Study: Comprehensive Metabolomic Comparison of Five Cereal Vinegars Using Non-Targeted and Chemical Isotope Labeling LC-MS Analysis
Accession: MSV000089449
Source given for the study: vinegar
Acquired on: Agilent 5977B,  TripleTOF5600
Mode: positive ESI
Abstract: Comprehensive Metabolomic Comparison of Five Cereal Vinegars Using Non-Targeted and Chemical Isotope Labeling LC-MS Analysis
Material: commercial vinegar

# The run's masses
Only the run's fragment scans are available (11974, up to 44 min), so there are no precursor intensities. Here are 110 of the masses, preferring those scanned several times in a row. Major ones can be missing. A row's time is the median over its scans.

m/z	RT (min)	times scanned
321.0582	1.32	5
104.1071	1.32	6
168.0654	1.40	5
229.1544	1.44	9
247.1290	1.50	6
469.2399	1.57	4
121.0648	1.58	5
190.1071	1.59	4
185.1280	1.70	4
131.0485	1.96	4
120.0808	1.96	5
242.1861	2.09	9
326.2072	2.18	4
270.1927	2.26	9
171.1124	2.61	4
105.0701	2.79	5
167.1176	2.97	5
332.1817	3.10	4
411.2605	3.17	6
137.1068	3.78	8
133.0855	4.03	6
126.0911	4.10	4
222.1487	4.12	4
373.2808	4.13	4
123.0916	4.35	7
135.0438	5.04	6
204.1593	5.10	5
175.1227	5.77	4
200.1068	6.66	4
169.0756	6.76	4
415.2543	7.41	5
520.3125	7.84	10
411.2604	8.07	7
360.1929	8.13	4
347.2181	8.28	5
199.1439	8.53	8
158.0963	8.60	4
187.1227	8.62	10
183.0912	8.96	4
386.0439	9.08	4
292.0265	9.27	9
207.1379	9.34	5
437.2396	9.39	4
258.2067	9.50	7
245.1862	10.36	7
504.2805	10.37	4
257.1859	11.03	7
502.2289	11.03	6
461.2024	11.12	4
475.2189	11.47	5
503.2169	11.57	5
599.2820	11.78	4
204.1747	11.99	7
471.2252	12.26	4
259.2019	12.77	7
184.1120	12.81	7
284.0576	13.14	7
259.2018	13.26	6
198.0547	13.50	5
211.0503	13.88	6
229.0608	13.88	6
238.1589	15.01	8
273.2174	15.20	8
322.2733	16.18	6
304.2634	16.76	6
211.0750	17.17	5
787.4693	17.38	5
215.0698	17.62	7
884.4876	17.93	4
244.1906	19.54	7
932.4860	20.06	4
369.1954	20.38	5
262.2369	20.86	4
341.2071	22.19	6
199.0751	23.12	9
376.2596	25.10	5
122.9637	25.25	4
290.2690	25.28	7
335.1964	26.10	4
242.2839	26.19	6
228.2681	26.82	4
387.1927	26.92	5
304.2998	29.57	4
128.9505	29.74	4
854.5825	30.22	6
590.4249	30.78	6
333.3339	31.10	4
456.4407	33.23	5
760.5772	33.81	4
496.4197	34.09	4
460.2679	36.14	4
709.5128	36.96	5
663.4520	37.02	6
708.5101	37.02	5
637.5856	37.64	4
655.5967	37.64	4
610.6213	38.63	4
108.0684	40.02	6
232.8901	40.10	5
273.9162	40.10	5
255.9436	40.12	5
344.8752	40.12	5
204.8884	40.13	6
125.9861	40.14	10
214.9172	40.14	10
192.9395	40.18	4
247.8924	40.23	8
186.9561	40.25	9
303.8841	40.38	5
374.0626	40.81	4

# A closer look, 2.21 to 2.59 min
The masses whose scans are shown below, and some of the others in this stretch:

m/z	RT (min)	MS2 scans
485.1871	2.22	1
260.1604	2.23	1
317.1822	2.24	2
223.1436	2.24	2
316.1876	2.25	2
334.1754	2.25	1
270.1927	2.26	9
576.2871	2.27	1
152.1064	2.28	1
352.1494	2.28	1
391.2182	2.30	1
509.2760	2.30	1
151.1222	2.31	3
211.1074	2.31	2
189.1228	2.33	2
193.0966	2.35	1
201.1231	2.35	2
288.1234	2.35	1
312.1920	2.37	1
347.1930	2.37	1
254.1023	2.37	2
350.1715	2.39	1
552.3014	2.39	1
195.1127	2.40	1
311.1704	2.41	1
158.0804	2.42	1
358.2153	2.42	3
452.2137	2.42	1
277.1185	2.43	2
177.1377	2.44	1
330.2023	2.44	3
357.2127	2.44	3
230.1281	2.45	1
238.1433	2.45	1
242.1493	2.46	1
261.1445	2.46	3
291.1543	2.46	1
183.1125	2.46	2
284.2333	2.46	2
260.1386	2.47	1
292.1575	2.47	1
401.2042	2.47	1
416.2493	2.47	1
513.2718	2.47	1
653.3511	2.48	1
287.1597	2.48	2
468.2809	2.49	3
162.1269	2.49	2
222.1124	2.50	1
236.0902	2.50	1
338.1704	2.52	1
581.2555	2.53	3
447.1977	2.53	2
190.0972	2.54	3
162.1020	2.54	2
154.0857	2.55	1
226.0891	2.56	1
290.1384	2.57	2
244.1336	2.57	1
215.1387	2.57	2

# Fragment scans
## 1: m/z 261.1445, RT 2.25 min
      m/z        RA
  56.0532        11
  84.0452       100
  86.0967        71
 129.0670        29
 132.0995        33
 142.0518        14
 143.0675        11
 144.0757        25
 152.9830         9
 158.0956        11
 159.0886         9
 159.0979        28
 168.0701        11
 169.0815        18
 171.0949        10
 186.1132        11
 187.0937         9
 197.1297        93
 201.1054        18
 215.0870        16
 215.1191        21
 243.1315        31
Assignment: Ion C11H21N2O5+, likely [M+H]+ of C11H20N2O5; structure open. Likely class: Carboxylic acids and derivatives.
Assigned peaks:
  84.0452 C4H6NO+
  86.0967 C5H12N+
  129.0670 C5H9N2O2+
  142.0518 C9H6N2+•
  169.0815 C4H13N2O5+
  186.1132 C9H16NO3+
  197.1297 C10H17N2O2+

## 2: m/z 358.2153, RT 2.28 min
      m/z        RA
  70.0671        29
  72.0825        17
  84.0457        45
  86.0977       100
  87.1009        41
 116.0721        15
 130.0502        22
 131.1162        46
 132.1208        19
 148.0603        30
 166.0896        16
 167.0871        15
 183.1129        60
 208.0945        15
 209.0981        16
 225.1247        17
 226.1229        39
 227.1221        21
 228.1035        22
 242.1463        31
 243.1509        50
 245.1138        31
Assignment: Ion C16H29N4O5+, likely [M+H]+ of C16H28N4O5; structure open. The selected precursor is its M+1 isotope peak.

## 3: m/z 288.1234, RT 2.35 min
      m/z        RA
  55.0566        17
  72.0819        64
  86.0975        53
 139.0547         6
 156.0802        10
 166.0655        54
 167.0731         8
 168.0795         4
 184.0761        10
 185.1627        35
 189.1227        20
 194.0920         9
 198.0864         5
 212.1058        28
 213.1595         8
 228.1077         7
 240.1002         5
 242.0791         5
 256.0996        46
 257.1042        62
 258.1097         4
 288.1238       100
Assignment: Ion C16H18NO4+, likely [M+H]+ of C16H17NO4; structure open.
Assigned peaks:
  72.0819 C4H10N+
  86.0975 C5H12N+
  139.0547 C11H7+
  156.0802 C11H10N+
  166.0655 C12H8N+
  167.0731 C12H9N+•
  184.0761 C12H10NO+
  212.1058 C14H14NO+
  257.1042 C15H15NO3+•
  288.1238 C16H18NO4+ precursor

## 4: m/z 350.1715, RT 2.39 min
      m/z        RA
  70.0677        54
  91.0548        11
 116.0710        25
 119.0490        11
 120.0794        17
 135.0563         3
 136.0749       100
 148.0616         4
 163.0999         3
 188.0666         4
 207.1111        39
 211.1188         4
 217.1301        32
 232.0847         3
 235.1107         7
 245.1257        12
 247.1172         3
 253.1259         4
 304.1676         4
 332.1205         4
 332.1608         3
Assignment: Ion C17H24N3O5+, likely [M+H]+ of C17H23N3O5; structure open.
Assigned peaks:
  91.0548 C7H7+
  116.0710 C5H10NO2+
  119.0490 C8H7O+
  136.0749 C8H10NO+
  148.0616 C5H10NO4+
  188.0666 C6H10N3O4+
  304.1676 C16H22N3O3+

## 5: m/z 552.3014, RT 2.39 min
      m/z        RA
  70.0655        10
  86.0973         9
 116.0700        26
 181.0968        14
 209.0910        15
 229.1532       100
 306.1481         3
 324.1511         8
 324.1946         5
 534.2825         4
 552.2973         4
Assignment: Small ions: 116.0700 C5H10NO2+, 86.0973 C5H12N+, 70.0655 C4H8N+.

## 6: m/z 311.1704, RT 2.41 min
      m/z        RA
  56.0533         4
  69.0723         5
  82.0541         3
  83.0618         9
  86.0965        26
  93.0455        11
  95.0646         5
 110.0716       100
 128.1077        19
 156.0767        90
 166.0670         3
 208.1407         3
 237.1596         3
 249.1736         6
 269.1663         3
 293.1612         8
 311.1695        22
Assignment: Ion C14H23N4O4+, likely [M+H]+ of C14H22N4O4; structure open. Likely class: Carboxylic acids and derivatives.
Assigned peaks:
  86.0965 C5H12N+
  93.0455 C5H5N2+
  110.0716 C5H8N3+
  128.1077 C7H14NO+
  156.0767 C6H10N3O2+
  293.1612 C14H21N4O3+
  311.1695 C14H23N4O4+ precursor

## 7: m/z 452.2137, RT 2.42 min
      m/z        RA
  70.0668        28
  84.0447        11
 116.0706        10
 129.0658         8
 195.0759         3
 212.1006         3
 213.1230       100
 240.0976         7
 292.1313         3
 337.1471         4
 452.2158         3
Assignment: Ion C20H30N5O7+, likely [M+H]+ of C20H29N5O7; structure open. Likely class: Polypeptides.
Chance of each structure for C20H29N5O7 [M+H]+:
  NC(=O)CCC(NC(=O)C1CCC(=O)N1)C(=O)N1CCCC1C(=O)N1CCCC1C(=O)O (in silico): 0.21
  none of these: 0.79
Assigned peaks:
  84.0447 C4H6NO+
  116.0706 C5H10NO2+
  129.0658 C5H9N2O2+
  213.1230 C10H17N2O3+
  240.0976 C10H14N3O4+
  452.2158 C20H30N5O7+ precursor

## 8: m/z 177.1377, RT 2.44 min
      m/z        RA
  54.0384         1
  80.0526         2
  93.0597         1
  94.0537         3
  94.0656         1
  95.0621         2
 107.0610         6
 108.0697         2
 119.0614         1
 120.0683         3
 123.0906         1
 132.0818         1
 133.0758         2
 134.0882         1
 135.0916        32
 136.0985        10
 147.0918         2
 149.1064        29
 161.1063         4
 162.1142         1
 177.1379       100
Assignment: Ion C11H17N2+, likely [M+H]+ of C11H16N2; structure open.
Chance of each structure for C11H16N2 [M+H]+:
  1,2,3,4,6,7,8,9-octahydropyrido[1,2-a]benzimidazole, C1CCc2c(nc3n2CCCC3)C1: 0.11
  none of these: 0.89
Assigned peaks:
  94.0656 C6H8N+
  107.0610 C6H7N2+
  119.0614 C7H7N2+
  133.0758 C8H9N2+
  135.0916 C8H11N2+
  147.0918 C9H11N2+
  149.1064 C9H13N2+
  177.1379 C11H17N2+ precursor

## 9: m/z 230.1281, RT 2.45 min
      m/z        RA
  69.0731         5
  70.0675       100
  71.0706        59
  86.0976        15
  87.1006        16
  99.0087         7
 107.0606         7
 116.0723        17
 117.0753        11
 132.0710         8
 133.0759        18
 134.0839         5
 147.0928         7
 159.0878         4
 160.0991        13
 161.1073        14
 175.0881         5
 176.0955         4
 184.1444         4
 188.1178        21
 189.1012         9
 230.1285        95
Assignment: Neutral losses: C2H2O to 188.1178. Small ions: 161.1073 C10H13N2+, 133.0759 C8H9N2+, 107.0606 C6H7N2+, 86.0976 C5H12N+.

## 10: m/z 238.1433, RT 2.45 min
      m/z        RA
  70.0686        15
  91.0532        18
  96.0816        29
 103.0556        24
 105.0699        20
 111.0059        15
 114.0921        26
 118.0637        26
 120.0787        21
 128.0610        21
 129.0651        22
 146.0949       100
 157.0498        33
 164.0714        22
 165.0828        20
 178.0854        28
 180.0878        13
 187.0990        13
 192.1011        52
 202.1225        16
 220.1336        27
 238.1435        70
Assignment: Ion C13H20NO3+, likely [M+H]+ of C13H19NO3; structure open.
Assigned peaks:
  96.0816 C6H10N+
  105.0699 C8H9+
  114.0921 C6H12NO+
  164.0714 C9H10NO2+
  178.0854 C10H12NO2+
  187.0990 C12H13NO+•
  192.1011 C11H14NO2+
  202.1225 C13H16NO+
  220.1336 C13H18NO2+
  238.1435 C13H20NO3+ precursor

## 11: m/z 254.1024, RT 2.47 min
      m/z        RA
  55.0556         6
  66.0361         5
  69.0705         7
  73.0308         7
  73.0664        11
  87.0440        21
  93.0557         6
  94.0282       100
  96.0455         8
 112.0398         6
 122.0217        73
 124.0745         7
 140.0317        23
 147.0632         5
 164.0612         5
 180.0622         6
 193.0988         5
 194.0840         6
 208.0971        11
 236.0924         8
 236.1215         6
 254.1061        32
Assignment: Ion C12H16NO5+, likely [M+H]+ of C12H15NO5; structure open.
Assigned peaks:
  69.0705 C5H9+
  87.0440 C4H7O2+
  93.0557 C3H9O3+
  94.0282 C5H4NO+
  96.0455 C5H6NO+
  112.0398 C5H6NO2+
  208.0971 C11H14NO3+
  236.0924 C12H14NO4+

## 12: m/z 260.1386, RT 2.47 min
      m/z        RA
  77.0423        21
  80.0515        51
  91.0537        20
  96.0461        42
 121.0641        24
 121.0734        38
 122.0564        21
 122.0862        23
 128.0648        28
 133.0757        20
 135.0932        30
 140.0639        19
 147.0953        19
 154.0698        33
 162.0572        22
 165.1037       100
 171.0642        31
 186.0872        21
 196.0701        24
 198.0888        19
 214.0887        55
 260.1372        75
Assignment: Small ions: 133.0757 C8H9N2+.

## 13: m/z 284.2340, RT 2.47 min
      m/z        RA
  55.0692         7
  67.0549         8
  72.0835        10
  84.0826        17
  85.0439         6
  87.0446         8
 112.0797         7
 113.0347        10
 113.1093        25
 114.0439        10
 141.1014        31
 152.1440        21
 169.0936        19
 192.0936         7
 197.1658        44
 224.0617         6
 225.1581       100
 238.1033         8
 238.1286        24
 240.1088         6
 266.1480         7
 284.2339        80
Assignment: Small ions: 152.1440 C10H18N+, 87.0446 C4H7O2+, 67.0549 C5H7+.

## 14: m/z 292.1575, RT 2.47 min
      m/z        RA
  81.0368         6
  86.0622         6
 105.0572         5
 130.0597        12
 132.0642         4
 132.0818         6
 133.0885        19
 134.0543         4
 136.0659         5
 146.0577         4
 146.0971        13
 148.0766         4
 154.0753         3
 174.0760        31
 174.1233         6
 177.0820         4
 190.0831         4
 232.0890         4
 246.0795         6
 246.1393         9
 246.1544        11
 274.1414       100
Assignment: Best ion formula, uncertain: C12H23N2O6+. The selected precursor is its M+1 isotope peak.

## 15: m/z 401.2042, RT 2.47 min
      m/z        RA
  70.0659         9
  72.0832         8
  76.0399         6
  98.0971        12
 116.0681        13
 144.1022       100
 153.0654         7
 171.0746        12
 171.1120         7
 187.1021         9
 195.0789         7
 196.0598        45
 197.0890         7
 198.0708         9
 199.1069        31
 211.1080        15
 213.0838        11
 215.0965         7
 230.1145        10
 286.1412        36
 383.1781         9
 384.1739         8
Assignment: Best ion formula, uncertain: C17H29N4O7+. The call may need more than this one scan.
Assigned peaks:
  70.0659 C4H8N+
  76.0399 C2H6NO2+
  98.0971 C6H12N+
  144.1022 C7H14NO2+
  153.0654 C7H9N2O2+
  171.1120 C8H15N2O2+
  196.0598 C9H10NO4+
  197.0890 C4H13N4O5+
  199.1069 C9H15N2O3+
  211.1080 C10H15N2O3+
  213.0838 C4H13N4O6+
  230.1145 C9H16N3O4+
  286.1412 C12H20N3O5+

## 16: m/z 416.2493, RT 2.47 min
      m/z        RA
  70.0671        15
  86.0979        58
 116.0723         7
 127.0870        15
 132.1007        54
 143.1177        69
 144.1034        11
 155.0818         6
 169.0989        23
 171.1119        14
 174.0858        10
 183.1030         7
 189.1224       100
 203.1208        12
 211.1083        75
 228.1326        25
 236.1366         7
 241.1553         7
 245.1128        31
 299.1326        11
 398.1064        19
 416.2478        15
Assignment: Ion C18H34N5O6+, likely [M+H]+ of C18H33N5O6; structure open. Likely class: Polypeptides.
Assigned peaks:
  127.0870 C6H11N2O+
  143.1177 C7H15N2O+
  155.0818 C7H11N2O2+
  183.1030 C10H15O3+
  211.1083 C10H15N2O3+
  236.1366 C7H18N5O4+
  241.1553 C12H21N2O3+
  245.1128 C10H17N2O5+
  416.2478 C18H34N5O6+ precursor

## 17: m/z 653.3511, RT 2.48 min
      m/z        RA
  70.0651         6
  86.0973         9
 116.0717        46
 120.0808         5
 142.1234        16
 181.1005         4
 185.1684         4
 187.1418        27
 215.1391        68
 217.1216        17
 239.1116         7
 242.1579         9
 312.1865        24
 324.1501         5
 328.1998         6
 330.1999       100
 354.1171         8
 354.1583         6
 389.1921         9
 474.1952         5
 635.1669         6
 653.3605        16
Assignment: Small ions: 142.1234 C8H16NO+, 116.0717 C5H10NO2+, 86.0973 C5H12N+, 70.0651 C4H8N+.

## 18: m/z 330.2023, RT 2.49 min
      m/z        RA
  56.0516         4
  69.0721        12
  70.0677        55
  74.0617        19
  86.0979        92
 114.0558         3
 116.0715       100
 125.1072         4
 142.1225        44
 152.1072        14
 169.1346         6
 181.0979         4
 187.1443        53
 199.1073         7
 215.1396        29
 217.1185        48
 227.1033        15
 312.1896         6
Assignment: [M+H]+ of C15H27N3O5; a weak lead is Ile-Thr-Pro, CCC(C)C(N)C(=O)NC(C(=O)N1CCCC1C(=O)O)C(C)O or something close to it. Likely class: Carboxylic acids and derivatives.
Chance of each structure for C15H27N3O5 [M+H]+:
  Ile-Thr-Pro, CCC(C)C(N)C(=O)NC(C(=O)N1CCCC1C(=O)O)C(C)O: 0.25
  Leu-Thr-Pro, CC(C)CC(N)C(=O)NC(C(=O)N1CCCC1C(=O)O)C(C)O: 0.13
  none of these: 0.62
Assigned peaks:
  116.0715 C5H10NO2+
  125.1072 C7H13N2+
  142.1225 C8H16NO+
  152.1072 C9H14NO+
  169.1346 C9H17N2O+
  187.1443 C9H19N2O2+
  199.1073 C9H15N2O3+
  215.1396 C10H19N2O3+
  217.1185 C9H17N2O4+
  227.1033 C10H15N2O4+

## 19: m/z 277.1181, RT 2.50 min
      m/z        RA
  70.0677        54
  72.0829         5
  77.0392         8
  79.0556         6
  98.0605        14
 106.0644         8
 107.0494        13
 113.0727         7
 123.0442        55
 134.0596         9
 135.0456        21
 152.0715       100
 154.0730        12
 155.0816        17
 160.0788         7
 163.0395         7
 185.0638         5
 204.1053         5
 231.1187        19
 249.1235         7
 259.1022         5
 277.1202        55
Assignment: [M+H]+ of C14H16N2O4; a weak lead is JS-3, O=C1NC(Cc2ccc(O)c(O)c2)C(=O)N2CCCC12 or something close to it. Likely class: Carboxylic acids and derivatives.
Assigned peaks:
  77.0392 C6H5+
  98.0605 C5H8NO+
  106.0644 C7H8N+
  107.0494 C7H7O+
  123.0442 C7H7O2+
  134.0596 C8H8NO+
  152.0715 C8H10NO2+
  155.0816 C7H11N2O2+
  163.0395 C9H7O3+
  249.1235 C13H17N2O3+
  277.1202 C14H17N2O4+ precursor

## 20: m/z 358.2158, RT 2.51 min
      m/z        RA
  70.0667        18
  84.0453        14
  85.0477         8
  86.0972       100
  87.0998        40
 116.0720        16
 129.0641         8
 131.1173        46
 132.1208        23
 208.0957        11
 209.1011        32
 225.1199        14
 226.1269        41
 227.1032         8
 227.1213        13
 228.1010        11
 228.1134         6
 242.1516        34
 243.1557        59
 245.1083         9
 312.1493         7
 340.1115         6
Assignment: Ion C16H29N4O5+, likely [M+H]+ of C16H28N4O5; structure open. The selected precursor is its M+1 isotope peak.

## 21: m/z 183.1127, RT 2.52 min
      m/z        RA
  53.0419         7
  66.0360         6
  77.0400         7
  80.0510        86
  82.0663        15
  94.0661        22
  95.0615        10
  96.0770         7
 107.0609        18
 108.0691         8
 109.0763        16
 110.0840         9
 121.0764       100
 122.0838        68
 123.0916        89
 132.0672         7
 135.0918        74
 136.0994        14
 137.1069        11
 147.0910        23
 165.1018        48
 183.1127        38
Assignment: Ion C9H15N2O2+, likely [M+H]+ of C9H14N2O2; structure open. Likely class: Diazines.
Chance of each structure for C9H14N2O2 [M+H]+:
  Cc1cnc(C)c(CC(O)CO)n1 (in silico): 0.06
  Cc1cnc(CC(O)CO)c(C)n1 (in silico): 0.04
  3-(5,6-dimethylpyrazin-2-yl)propane-1,2-diol, Cc1ncc(CC(O)CO)nc1C (in silico): 0.04
  none of these: 0.86
Assigned peaks:
  82.0663 C5H8N+
  94.0661 C6H8N+
  95.0615 C5H7N2+
  107.0609 C6H7N2+
  109.0763 C6H9N2+
  121.0764 C7H9N2+
  122.0838 C7H10N2+•
  123.0916 C7H11N2+
  135.0918 C8H11N2+
  136.0994 C8H12N2+•
  137.1069 C8H13N2+
  147.0910 C9H11N2+
  165.1018 C9H13N2O+
  183.1127 C9H15N2O2+ precursor

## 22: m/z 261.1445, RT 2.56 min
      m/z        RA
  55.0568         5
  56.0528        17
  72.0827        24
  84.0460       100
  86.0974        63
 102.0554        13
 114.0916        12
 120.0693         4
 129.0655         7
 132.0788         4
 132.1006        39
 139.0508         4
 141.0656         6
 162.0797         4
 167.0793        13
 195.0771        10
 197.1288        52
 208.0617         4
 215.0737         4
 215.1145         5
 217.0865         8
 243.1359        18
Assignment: Ion C11H21N2O5+, likely [M+H]+ of C11H20N2O5; structure open. Likely class: Carboxylic acids and derivatives.
Chance of each structure for C11H20N2O5 [M+H]+:
  Glu-Leu, CC(C)CC(NC(=O)C(N)CCC(=O)O)C(=O)O: 0.35
  none of these: 0.65
Assigned peaks:
  86.0974 C5H12N+
  102.0554 C4H8NO2+
  114.0916 C6H12NO+
  129.0655 C5H9N2O2+
  141.0656 C6H9N2O2+
  195.0771 C9H11N2O3+
  197.1288 C10H17N2O2+
  243.1359 C11H19N2O4+

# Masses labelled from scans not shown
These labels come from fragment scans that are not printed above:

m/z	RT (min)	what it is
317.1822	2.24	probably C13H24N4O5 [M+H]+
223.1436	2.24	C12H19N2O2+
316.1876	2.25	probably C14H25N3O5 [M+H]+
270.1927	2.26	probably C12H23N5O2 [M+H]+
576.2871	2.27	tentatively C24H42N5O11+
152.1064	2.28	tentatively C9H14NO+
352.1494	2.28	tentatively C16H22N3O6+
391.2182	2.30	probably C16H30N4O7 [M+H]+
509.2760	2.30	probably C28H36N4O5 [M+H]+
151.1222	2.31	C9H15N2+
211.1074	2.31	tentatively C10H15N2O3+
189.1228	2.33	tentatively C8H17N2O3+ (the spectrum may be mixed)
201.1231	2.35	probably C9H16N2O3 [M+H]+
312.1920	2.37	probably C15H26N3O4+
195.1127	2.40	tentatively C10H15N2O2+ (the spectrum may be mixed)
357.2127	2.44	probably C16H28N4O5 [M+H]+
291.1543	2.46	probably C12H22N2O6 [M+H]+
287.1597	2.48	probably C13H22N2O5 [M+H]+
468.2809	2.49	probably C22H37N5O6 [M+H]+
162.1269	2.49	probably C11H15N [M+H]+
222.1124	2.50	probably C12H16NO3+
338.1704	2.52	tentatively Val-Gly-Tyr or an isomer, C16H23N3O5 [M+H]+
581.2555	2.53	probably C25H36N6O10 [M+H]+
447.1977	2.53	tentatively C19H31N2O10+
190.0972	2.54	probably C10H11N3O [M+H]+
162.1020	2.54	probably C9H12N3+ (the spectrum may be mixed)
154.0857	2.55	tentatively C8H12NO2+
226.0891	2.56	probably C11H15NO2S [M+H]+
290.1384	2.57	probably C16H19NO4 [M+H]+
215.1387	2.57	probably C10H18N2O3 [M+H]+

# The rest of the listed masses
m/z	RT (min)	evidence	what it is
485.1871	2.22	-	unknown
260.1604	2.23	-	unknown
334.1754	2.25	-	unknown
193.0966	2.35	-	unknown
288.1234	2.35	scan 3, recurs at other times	probably C16H17NO4 [M+H]+ (perhaps background, or a peak's tail)
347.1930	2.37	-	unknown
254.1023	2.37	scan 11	probably C12H15NO5 [M+H]+
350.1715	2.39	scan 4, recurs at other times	probably C17H23N3O5 [M+H]+ (perhaps background, or a peak's tail)
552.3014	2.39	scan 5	unknown
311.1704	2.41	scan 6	probably C14H22N4O4 [M+H]+
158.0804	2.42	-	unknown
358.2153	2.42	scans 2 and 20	perhaps an isotope peak of C16H29N4O5+
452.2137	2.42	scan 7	probably C20H29N5O7 [M+H]+
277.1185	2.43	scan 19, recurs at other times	tentatively JS-3 or an isomer, C14H16N2O4 [M+H]+ (perhaps background, or a peak's tail)
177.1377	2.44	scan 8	probably C11H16N2 [M+H]+
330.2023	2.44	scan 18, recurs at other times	tentatively Ile-Thr-Pro or an isomer, C15H27N3O5 [M+H]+ (perhaps background, or a peak's tail)
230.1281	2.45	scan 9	unknown
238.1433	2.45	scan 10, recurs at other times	probably C13H19NO3 [M+H]+ (perhaps background, or a peak's tail)
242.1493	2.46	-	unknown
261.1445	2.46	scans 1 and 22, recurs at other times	probably C11H20N2O5 [M+H]+ (perhaps background, or a peak's tail)
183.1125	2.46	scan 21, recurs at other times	probably C9H14N2O2 [M+H]+ (perhaps background, or a peak's tail)
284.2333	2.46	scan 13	unknown
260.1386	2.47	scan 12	unknown
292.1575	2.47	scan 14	perhaps an isotope peak of C12H23N2O6+
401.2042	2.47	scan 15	tentatively C17H29N4O7+
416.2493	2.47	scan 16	probably C18H33N5O6 [M+H]+
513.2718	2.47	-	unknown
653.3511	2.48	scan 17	unknown
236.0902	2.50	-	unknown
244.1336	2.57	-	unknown